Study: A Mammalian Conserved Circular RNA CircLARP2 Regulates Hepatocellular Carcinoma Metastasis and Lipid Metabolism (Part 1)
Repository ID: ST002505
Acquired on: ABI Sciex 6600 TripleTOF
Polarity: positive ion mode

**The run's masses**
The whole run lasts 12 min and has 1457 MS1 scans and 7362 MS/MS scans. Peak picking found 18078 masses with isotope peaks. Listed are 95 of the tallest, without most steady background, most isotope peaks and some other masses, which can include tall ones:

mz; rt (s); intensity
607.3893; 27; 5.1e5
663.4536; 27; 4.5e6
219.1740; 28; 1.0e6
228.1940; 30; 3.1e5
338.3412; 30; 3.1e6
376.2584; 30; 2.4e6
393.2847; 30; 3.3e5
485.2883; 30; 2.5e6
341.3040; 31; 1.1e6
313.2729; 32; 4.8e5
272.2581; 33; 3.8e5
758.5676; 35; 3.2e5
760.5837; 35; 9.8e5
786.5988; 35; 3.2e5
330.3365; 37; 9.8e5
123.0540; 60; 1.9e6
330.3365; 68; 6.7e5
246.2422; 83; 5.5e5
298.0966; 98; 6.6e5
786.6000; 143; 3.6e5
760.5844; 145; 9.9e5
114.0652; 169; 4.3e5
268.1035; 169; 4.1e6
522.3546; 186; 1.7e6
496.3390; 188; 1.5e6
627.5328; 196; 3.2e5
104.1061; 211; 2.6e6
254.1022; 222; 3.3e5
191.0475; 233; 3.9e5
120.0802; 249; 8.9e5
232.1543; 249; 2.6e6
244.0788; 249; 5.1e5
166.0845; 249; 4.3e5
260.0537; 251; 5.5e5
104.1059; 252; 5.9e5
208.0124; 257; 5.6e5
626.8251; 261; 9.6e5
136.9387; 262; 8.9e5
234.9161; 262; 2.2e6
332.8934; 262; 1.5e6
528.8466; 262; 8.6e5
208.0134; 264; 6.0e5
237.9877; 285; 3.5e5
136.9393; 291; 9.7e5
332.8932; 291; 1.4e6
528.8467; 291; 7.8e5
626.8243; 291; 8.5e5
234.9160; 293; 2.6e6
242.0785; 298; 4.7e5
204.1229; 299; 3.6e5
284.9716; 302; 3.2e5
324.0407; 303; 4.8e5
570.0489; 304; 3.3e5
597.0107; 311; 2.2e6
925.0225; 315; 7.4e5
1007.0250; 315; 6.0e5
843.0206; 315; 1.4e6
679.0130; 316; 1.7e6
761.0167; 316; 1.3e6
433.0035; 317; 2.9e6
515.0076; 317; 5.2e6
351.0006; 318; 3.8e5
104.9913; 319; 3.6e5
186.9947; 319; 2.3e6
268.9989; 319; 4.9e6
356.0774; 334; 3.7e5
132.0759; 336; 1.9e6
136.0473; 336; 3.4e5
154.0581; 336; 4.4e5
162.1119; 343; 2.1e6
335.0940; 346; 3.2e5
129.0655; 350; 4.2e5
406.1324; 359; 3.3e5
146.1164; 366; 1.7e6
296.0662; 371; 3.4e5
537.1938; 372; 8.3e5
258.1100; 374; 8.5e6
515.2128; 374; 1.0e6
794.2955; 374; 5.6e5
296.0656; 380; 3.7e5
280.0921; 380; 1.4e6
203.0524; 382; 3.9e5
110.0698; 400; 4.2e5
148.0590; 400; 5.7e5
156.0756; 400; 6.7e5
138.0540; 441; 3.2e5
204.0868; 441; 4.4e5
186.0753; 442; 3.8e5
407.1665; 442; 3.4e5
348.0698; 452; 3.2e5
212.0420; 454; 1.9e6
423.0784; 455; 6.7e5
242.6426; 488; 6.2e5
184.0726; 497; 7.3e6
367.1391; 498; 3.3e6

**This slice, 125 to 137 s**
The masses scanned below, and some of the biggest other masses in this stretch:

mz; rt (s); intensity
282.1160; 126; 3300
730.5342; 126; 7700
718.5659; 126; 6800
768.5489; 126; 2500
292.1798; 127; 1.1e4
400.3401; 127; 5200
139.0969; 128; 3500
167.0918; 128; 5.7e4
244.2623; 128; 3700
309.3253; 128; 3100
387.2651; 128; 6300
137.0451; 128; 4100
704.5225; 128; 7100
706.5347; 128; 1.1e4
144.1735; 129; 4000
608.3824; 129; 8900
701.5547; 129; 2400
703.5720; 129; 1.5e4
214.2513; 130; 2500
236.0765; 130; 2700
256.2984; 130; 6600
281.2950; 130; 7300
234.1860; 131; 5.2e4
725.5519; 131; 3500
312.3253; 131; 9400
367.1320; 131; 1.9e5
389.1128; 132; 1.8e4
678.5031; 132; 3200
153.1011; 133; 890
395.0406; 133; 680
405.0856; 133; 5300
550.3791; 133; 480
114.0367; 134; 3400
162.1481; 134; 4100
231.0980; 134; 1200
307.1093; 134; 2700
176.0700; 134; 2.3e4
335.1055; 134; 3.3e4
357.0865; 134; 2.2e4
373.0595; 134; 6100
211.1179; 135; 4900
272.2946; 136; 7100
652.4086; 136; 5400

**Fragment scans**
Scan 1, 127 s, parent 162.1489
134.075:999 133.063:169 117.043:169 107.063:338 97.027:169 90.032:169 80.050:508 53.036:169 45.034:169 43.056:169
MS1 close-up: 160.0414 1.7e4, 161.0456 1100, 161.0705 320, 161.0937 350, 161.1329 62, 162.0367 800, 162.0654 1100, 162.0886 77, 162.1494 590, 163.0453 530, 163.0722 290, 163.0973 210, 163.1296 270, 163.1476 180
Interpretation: Best ion formula, uncertain: C8H20NO2+. Some main peaks are unassigned, so the spectrum may be mixed. The spectrum may be mixed.

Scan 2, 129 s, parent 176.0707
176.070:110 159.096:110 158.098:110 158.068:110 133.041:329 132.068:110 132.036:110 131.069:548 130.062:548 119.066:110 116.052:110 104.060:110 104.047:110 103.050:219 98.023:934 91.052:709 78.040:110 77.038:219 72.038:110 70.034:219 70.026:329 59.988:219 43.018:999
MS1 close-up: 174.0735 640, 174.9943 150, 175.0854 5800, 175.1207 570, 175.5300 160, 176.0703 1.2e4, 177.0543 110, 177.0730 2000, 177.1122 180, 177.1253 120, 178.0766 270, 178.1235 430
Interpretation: Best ion formula, uncertain: C10H10NO2+. This scan alone may not settle the call. Some main peaks are unassigned, so the spectrum may be mixed.

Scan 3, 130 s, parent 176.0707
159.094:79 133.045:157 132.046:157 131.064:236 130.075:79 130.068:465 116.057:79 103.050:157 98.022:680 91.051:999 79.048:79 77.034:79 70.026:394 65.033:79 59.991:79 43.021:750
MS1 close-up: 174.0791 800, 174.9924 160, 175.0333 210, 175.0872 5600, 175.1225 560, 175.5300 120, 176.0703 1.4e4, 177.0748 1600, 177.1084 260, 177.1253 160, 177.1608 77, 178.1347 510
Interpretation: Best ion formula, uncertain: C10H10NO2+. This scan alone may not settle the call. Some main peaks are unassigned, so the spectrum may be mixed.

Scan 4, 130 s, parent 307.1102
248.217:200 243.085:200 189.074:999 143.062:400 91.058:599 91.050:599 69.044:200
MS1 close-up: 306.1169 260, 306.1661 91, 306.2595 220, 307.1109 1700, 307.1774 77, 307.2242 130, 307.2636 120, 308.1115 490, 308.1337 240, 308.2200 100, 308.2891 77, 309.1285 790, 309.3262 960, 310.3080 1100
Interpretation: Tentative formulas, best first: C15H19N2O3S+, score 0.55. Top candidate: [M+H]+ of C15H18N2O3S. Assuming C15H19N2O3S+: assigned ions: 189.074 C12H13S+, 143.062 C6H11N2S+, 91.058 C4H11S+, 91.050 C2H7N2O2+, 69.044 C3H5N2+.

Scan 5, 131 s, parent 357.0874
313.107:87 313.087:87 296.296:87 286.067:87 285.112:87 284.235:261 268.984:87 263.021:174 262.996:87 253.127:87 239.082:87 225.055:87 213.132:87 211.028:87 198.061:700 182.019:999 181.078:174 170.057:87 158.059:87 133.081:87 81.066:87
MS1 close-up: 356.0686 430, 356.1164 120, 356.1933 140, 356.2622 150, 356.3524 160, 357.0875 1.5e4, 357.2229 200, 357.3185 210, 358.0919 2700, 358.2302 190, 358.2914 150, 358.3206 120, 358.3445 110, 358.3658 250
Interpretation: [M+Na]+ of C16H18N2O4S; probably Penicillin G, CC1(C)SC2C(NC(=O)Cc3ccccc3)C(=O)N2C1C(=O)O or a near isomer. Class: Peptidomimetics. This ion alone may not settle the call.
Peak formulas, by exact mass: 285.112 C15H18NaO4+ loss of CN2S | 211.028 C10H8N2NaS+ loss of C6H10O4 | 170.057 C9H9NNaO+ loss of C7H9NO3S

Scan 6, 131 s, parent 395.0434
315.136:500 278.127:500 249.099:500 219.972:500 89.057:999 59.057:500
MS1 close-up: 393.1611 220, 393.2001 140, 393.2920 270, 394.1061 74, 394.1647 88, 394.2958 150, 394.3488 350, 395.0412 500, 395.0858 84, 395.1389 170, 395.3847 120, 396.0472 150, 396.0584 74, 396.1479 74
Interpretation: Ion formula C16H17KN2NaO4S+; adduct and structure open. This ion alone may not settle the call. The spectrum may be mixed.

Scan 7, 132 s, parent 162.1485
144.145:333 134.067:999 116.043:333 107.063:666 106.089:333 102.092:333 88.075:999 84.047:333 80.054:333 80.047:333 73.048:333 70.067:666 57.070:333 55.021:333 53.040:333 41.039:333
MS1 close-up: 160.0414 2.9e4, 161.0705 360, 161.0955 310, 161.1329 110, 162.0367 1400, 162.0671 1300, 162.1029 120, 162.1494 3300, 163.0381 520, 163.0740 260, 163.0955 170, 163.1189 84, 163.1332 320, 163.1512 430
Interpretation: Best ion formula, uncertain: C8H20NO2+. This scan alone may not settle the call. Some main peaks are unassigned, so the spectrum may be mixed.

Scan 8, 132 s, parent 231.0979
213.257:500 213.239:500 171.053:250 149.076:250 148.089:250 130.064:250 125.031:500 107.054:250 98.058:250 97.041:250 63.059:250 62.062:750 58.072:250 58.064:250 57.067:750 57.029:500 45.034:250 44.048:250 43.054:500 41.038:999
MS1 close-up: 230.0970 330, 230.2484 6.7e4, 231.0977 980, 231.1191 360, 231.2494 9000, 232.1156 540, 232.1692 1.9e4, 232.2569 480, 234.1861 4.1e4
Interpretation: Low-mass fragments fit 97.041 C4H5N2O+, 58.064 C3H8N+, 45.034 C2H5O+, 43.054 C3H7+, 41.038 C3H5+. The spectrum may be mixed.

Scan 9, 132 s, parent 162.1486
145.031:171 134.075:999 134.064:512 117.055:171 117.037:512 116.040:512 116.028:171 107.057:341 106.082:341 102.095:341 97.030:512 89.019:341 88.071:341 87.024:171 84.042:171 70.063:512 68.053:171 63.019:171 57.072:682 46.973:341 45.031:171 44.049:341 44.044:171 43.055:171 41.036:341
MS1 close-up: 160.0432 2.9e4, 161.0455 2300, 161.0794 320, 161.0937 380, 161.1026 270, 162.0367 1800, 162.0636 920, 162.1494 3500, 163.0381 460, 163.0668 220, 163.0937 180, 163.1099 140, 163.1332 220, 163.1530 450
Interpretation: Best ion formula, uncertain: C8H20NO2+. This scan alone may not settle the call. Some main peaks are unassigned, so the spectrum may be mixed.

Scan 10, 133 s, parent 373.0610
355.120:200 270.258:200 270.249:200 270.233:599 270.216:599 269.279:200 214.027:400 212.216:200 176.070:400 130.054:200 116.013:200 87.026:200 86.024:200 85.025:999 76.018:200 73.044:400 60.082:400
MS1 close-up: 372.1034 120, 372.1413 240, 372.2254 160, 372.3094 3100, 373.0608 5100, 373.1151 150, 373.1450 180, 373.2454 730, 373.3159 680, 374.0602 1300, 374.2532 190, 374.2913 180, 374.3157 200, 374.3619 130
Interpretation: Elutes with scan 5, and together they fit one molecule, C16H18N2O4S, as [M+Na]+ there and [M+K]+ here. That would make the ion C16H18KN2O4S+.

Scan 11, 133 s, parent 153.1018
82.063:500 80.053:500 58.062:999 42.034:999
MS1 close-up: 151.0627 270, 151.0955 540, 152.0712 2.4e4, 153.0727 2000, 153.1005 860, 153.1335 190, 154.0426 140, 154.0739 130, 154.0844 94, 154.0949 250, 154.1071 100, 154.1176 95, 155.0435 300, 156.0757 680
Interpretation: Best ion formula, uncertain: C8H13N2O+. Some main peaks are unassigned, so the spectrum may be mixed. The spectrum may be mixed.

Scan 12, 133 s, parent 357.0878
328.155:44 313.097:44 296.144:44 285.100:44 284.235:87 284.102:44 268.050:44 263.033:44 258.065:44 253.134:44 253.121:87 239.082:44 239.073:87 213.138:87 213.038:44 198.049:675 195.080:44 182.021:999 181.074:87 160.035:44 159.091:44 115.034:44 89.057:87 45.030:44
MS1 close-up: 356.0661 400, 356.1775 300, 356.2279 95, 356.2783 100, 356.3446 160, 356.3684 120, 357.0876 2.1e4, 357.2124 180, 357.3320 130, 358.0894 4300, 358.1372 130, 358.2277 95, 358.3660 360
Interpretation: [M+Na]+ of C16H18N2O4S; probably Penicillin G, CC1(C)SC2C(NC(=O)Cc3ccccc3)C(=O)N2C1C(=O)O or a near isomer. Class: Peptidomimetics.
Peak formulas, by exact mass: 313.097 C15H18N2NaO2S+ loss of CO2 | 285.100 C14H18N2NaOS+ loss of C2O3 | 253.134 C16H17N2O+ loss of HNaO3S | 213.038 C13H9OS+ loss of C3H9N2NaO3 | 182.021 C9H5NNaO2+ loss of C7H13NO2S

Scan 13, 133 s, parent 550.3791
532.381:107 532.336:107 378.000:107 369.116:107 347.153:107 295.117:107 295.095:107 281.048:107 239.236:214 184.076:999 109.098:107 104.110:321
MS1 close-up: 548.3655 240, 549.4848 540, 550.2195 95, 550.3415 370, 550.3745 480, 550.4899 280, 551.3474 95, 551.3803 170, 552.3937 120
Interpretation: Likely the lipid LPC 20:1 (C28H56NO7P, [M+H]+). The spectrum may be mixed.
Peak formulas, by exact mass: 532.381 C28H55NO6P+ loss of H2O | 239.236 C16H31O+ | 184.076 C12H10NO+

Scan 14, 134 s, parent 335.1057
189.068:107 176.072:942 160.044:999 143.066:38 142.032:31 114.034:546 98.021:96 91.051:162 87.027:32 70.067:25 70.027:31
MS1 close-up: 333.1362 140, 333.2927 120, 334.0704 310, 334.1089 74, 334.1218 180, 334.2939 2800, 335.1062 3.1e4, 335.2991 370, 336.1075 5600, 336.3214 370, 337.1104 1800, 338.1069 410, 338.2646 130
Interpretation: Elutes with scan 5, and the two masses fit one molecule, C16H18N2O4S, as [M+Na]+ there and [M+H]+ here. Level 2: Penicillin G | C16H18N2O4S | [M+H]+ | CC1(C)SC2C(N=C(O)Cc3ccccc3)C(=O)N2C1C(=O)O. (Organic acids and derivatives / Carboxylic acids and derivatives).
Peak formulas, by exact mass: 176.072 C10H10NO2+ loss of C6H9NO2S | 160.044 C6H10NO2S+ loss of C10H9NO2 | 142.032 C6H8NOS+ loss of C10H11NO3 | 91.051 C2H7N2O2+ | 87.027 C4H7S+

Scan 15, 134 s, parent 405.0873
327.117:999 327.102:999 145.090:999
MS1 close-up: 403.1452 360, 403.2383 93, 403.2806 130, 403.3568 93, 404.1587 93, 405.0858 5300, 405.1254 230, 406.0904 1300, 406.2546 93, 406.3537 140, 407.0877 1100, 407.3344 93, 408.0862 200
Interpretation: C17H22KN2O5S+; most likely C17H22N2O5S as [M+K]+. No structure assigned. This ion alone may not settle the call.

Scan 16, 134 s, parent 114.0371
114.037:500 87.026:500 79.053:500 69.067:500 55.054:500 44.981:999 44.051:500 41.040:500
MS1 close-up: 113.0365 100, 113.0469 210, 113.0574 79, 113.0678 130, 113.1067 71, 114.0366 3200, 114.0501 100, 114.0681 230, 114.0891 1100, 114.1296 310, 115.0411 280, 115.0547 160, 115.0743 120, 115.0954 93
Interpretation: Best ion formula, uncertain: C5H8NS+. Possibly formed in the source. Some main peaks are unassigned, so the spectrum may be mixed.

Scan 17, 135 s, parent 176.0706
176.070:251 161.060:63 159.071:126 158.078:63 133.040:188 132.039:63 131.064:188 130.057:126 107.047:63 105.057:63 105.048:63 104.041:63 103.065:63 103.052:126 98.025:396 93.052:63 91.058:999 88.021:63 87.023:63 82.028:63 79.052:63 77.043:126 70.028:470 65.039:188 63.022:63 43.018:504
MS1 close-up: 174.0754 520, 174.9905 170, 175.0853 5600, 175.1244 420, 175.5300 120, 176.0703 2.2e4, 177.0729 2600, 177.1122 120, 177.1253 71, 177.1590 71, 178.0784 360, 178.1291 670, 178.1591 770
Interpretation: Ion formula C10H10NO2+; adduct and structure open. Possibly formed in the source. Some main peaks are unassigned, so the spectrum may be mixed.

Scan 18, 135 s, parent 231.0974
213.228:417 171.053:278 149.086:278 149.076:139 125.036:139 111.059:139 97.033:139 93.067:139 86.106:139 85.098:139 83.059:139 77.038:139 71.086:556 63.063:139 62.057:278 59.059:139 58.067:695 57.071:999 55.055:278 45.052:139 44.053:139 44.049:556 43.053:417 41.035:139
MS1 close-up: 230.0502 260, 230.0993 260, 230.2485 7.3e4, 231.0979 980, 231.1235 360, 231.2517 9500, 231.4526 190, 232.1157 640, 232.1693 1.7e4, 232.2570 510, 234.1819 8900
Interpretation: Low-mass fragments fit 71.086 C5H11+, 59.059 C2H7N2+, 58.067 C3H8N+, 57.071 C4H9+, 55.055 C4H7+, 44.049 C2H6N+. Tentative formulas, best first: C9H15N2O5+, score 0.24. The spectrum may be mixed.

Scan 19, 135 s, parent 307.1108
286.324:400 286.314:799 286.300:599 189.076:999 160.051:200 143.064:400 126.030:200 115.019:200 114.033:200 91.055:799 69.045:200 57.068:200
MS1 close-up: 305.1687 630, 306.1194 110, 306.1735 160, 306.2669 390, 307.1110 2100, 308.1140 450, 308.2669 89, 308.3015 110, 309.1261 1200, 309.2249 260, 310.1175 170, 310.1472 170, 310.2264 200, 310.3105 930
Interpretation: Low-mass fragments fit 91.055 C7H7+, 69.045 C3H5N2+.

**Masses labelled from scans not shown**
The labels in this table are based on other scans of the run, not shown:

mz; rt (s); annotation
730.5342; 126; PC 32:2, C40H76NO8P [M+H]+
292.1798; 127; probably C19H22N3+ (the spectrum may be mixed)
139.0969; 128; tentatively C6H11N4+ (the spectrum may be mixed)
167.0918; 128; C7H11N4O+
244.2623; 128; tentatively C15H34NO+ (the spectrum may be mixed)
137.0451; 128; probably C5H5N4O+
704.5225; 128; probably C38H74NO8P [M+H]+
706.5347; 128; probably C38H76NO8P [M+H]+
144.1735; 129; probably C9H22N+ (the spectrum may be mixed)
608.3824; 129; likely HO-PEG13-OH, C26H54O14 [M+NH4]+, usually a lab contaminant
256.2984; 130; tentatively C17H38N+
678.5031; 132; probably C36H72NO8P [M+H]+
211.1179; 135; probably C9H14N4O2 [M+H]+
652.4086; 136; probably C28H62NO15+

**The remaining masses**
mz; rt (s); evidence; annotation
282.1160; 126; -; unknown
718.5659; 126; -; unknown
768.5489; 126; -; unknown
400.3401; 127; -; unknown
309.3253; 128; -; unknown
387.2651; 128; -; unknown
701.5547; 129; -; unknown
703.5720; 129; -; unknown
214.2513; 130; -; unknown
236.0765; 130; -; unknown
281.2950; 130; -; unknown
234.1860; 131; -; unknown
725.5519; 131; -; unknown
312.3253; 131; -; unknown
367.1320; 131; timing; probably [M+H]+ of the molecule that gives 405.0856 (C17H22N2O5S)
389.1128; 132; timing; probably [M+Na]+ of the molecule that gives 405.0856 (C17H22N2O5S)
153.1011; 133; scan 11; tentatively C8H13N2O+ (the spectrum may be mixed)
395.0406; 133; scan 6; probably C16H17KN2NaO4S+ (the spectrum may be mixed)
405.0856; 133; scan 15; probably C17H22N2O5S [M+K]+
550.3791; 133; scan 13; likely LPC 20:1, C28H56NO7P [M+H]+ (the spectrum may be mixed)
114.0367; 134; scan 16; tentatively C5H8NS+ (the spectrum may be mixed)
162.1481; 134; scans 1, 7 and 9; tentatively C8H20NO2+ (the spectrum may be mixed)
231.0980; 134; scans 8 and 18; unknown
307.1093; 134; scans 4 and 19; unknown
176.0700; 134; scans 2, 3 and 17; tentatively C10H10NO2+ (the spectrum may be mixed)
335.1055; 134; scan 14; putatively Penicillin G, C16H18N2O4S [M+H]+
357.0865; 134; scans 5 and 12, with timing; probably [M+Na]+ of the molecule that gives 335.1055 (putatively Penicillin G)
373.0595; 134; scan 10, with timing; probably [M+K]+ of the molecule that gives 335.1055 (putatively Penicillin G)
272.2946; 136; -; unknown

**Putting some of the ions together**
- At 133 s, 3 masses probably come from one molecule, C17H22N2O5S: 405.0856 [M+K]+, 367.1320 [M+H]+ and 389.1128 [M+Na]+.
- At 134 s, 3 masses probably come from one molecule, putatively Penicillin G (C16H18N2O4S): 335.1055 [M+H]+, 357.0865 [M+Na]+ and 373.0595 [M+K]+.